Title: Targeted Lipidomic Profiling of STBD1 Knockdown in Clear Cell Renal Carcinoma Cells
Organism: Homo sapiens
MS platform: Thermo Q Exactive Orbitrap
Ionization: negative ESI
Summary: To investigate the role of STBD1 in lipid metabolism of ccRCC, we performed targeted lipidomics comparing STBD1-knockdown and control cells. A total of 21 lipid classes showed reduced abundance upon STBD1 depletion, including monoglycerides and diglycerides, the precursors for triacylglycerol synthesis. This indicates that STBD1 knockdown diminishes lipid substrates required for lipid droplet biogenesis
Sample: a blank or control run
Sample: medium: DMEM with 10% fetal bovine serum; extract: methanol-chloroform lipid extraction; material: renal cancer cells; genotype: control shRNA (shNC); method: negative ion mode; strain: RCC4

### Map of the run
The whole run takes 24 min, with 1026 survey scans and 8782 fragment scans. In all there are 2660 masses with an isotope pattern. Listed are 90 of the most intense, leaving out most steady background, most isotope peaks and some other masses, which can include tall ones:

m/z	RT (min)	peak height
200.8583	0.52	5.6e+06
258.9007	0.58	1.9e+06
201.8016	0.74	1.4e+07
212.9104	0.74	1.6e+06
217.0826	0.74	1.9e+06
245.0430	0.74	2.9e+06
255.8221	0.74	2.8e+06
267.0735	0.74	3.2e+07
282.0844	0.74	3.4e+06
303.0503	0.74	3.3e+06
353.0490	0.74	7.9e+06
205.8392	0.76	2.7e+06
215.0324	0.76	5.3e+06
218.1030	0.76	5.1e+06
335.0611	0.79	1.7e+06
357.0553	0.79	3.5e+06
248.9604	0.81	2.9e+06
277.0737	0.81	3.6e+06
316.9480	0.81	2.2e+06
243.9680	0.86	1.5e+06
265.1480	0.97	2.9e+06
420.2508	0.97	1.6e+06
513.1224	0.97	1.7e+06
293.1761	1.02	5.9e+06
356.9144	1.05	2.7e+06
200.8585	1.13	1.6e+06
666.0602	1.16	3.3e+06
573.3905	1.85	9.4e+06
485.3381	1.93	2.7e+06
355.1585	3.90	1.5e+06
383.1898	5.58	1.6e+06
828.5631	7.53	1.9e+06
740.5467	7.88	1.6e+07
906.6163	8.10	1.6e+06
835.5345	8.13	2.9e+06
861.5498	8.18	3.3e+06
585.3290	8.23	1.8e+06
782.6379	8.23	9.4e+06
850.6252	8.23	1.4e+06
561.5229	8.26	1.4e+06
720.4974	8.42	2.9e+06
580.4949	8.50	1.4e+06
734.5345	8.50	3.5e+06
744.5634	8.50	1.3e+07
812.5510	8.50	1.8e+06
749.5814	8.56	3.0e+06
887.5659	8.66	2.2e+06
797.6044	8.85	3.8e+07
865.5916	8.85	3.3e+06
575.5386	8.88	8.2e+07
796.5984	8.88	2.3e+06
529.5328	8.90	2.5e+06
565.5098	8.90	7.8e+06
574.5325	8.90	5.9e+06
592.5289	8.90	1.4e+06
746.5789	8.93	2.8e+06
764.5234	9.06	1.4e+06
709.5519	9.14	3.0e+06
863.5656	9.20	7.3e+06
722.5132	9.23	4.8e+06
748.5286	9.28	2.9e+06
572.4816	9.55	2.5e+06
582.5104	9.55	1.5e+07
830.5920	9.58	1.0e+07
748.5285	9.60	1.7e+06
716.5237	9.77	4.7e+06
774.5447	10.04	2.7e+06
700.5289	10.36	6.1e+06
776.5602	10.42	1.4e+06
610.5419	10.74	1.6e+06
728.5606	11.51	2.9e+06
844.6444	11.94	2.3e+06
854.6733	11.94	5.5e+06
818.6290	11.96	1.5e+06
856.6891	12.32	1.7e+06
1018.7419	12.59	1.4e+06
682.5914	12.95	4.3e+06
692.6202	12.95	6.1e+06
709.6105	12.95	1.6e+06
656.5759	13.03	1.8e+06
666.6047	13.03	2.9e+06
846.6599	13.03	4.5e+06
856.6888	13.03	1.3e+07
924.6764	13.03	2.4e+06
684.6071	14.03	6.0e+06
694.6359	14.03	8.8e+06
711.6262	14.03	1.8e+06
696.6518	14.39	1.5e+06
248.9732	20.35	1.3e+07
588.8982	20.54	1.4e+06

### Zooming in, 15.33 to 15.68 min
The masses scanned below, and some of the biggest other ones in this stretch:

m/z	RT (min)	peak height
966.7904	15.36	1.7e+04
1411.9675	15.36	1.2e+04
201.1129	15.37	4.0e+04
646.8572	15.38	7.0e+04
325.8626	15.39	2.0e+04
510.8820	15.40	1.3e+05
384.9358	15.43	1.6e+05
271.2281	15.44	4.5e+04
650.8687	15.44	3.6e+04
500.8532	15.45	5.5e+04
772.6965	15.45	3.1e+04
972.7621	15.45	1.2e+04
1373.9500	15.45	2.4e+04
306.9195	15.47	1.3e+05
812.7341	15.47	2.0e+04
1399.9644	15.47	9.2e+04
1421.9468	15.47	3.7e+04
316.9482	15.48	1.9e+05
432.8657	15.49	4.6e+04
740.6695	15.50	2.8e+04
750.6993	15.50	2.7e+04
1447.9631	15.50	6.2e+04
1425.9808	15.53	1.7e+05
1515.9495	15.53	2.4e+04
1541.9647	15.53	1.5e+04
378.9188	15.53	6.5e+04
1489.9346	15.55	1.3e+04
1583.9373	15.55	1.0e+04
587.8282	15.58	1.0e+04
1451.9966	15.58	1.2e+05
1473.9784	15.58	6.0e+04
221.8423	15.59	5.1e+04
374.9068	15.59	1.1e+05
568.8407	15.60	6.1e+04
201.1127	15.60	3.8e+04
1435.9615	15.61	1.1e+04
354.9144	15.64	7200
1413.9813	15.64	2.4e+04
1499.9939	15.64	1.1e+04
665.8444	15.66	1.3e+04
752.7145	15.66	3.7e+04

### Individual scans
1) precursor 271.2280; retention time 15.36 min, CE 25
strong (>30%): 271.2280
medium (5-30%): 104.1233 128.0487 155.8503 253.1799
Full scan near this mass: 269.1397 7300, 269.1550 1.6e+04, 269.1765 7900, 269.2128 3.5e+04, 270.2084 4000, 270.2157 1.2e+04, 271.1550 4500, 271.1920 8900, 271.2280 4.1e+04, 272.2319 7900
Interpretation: Best ion formula, uncertain: C16H31O3-.

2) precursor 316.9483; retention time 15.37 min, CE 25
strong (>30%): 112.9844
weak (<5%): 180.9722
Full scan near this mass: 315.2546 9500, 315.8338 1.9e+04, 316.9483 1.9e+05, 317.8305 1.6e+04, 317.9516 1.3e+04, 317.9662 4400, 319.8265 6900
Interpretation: Reads as inorganic or metal-containing ion.

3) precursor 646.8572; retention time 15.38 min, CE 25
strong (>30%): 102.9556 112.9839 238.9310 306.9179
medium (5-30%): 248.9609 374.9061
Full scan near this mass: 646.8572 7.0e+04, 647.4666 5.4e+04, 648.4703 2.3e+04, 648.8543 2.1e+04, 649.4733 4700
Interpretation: Reads as inorganic or metal-containing ion.

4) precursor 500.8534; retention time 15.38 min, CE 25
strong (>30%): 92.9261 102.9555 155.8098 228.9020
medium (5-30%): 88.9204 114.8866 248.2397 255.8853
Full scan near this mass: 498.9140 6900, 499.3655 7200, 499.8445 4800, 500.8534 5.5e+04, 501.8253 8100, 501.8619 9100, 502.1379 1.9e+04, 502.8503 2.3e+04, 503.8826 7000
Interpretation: Reads as inorganic or metal-containing ion. A better scan would help confirm this.

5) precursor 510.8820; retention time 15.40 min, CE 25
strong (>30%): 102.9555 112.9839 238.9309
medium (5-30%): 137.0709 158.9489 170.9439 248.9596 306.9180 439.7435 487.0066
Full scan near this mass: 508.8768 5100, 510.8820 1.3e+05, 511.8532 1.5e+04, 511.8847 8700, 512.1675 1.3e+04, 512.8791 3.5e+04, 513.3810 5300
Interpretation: Reads as inorganic or metal-containing ion.

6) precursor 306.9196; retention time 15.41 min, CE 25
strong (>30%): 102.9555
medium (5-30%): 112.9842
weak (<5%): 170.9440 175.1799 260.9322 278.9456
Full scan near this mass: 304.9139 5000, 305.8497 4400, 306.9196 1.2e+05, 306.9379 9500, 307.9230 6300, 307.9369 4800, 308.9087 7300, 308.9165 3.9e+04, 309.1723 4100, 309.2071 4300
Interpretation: Reads as inorganic or metal-containing ion.

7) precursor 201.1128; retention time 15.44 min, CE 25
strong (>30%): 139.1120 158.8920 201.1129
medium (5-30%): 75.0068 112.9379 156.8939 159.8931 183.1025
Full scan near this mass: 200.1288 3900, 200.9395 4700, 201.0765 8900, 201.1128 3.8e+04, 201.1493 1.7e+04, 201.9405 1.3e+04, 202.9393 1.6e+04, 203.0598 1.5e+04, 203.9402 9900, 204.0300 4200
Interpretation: Best ion formula, uncertain: C10H17O4-. A better scan would help confirm this.

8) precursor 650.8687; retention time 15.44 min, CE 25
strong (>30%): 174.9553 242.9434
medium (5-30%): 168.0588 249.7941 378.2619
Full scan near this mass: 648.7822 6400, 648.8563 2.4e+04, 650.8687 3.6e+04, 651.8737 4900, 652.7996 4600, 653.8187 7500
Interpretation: Reads as inorganic or metal-containing ion.

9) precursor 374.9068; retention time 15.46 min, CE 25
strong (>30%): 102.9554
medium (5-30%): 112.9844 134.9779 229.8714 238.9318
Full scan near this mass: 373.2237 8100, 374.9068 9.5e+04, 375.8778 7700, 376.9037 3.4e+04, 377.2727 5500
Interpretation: Probably not a sample metabolite as such: salt cluster ion, C5H5O10ClNa5-. A better scan would help confirm this.

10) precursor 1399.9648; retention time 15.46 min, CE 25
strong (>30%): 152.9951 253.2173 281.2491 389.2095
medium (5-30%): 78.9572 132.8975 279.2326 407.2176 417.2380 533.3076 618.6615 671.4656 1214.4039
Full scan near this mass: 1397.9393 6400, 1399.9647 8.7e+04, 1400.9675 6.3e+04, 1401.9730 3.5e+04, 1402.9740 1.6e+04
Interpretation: Best ion formula, uncertain: C77H141O17P2-. A better scan would help confirm this.
Assigned peaks:
  m/z 389.2095 C19H34O6P-
  m/z 281.2491 C18H33O2-
  m/z 279.2326 C18H31O2-
  m/z 253.2173 C16H29O2-
  m/z 152.9951 C3H6O5P-

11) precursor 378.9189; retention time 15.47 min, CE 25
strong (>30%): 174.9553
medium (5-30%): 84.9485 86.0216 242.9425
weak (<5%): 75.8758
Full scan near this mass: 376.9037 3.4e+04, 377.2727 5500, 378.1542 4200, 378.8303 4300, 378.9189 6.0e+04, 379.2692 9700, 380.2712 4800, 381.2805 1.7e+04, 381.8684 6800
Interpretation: Reads as inorganic or metal-containing ion.

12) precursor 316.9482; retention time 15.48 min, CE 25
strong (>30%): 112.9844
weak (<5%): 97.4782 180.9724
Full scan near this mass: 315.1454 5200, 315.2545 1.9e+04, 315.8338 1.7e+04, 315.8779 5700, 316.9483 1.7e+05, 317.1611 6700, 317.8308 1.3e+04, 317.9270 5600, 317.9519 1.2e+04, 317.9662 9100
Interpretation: Reads as inorganic or metal-containing ion. A better scan would help confirm this.

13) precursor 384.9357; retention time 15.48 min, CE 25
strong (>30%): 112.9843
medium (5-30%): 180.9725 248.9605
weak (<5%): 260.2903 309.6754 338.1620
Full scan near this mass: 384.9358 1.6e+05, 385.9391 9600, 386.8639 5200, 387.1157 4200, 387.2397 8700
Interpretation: Probably not a sample metabolite as such: salt cluster ion, C6O6F9Na2-.

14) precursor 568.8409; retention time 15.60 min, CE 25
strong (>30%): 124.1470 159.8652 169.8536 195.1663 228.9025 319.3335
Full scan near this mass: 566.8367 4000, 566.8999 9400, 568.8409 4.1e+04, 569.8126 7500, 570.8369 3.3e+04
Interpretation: Reads as inorganic or metal-containing ion. A better scan would help confirm this.

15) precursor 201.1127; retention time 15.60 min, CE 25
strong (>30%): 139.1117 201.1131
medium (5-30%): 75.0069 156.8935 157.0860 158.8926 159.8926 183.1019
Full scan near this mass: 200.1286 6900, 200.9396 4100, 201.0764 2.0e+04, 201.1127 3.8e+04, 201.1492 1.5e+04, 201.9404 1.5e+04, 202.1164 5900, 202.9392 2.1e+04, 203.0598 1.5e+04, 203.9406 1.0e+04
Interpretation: Best ion formula, uncertain: C10H17O4-. A better scan would help confirm this. The spectrum may be mixed.

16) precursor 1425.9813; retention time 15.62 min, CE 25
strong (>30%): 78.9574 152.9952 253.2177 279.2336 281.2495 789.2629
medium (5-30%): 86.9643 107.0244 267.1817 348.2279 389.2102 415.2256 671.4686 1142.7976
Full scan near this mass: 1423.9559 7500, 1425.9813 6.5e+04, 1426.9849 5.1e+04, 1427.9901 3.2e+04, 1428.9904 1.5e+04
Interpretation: Best ion formula, uncertain: C79H143O17P2-. Class: Glycerophospholipids.
Assigned peaks:
  m/z 415.2256 C21H36O6P-
  m/z 389.2102 C19H34O6P-
  m/z 279.2336 C18H31O2-
  m/z 267.1817 C12H27O6-
  m/z 253.2177 C16H29O2-
  m/z 152.9952 C3H6O5P-

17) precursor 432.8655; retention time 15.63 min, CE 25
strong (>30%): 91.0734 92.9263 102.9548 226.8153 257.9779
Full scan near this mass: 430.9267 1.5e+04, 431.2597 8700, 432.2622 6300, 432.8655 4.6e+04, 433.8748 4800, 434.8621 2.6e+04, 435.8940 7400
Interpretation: Reads as inorganic or metal-containing ion.

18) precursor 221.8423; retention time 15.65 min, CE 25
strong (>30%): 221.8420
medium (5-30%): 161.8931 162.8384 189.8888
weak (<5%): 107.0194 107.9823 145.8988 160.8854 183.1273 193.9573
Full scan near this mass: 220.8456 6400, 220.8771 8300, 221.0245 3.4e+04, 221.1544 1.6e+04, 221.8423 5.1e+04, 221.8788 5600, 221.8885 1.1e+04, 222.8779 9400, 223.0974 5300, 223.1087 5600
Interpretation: Reads as inorganic or metal-containing ion.

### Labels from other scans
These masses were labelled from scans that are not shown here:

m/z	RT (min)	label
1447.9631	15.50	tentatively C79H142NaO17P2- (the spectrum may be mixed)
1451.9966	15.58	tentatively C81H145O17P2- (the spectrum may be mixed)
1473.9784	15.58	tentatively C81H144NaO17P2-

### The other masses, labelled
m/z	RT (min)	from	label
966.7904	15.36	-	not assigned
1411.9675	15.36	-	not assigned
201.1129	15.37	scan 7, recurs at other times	tentatively C10H17O4- (perhaps background, or a peak's tail)
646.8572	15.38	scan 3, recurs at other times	probably an inorganic or metal-containing ion (perhaps background, or a peak's tail)
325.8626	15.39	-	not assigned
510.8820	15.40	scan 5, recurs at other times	probably an inorganic or metal-containing ion (perhaps background, or a peak's tail)
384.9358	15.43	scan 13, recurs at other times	probably a salt cluster ion (perhaps background, or a peak's tail)
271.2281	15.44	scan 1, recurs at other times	tentatively C16H31O3- (perhaps background, or a peak's tail)
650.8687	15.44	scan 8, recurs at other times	probably an inorganic or metal-containing ion (perhaps background, or a peak's tail)
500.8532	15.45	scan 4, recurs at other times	probably an inorganic or metal-containing ion (perhaps background, or a peak's tail)
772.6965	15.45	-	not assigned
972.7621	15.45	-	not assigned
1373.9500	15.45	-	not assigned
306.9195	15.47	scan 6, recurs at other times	probably an inorganic or metal-containing ion (perhaps background, or a peak's tail)
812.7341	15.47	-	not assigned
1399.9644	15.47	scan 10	tentatively C77H141O17P2-
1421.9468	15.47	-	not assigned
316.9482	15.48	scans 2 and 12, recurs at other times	probably an inorganic or metal-containing ion (perhaps background, or a peak's tail)
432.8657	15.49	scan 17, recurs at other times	probably an inorganic or metal-containing ion (perhaps background, or a peak's tail)
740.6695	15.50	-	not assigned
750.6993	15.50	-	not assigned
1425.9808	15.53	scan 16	tentatively C79H143O17P2-
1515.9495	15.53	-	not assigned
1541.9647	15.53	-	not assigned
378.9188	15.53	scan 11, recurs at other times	probably an inorganic or metal-containing ion (perhaps background, or a peak's tail)
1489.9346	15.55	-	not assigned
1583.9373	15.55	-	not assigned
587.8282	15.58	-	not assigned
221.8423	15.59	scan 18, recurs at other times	probably an inorganic or metal-containing ion (perhaps background, or a peak's tail)
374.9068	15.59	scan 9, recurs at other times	probably a salt cluster ion (perhaps background, or a peak's tail)
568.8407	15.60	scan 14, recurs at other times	probably an inorganic or metal-containing ion (perhaps background, or a peak's tail)
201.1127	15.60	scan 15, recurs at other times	tentatively C10H17O4- (the spectrum may be mixed) (perhaps background, or a peak's tail)
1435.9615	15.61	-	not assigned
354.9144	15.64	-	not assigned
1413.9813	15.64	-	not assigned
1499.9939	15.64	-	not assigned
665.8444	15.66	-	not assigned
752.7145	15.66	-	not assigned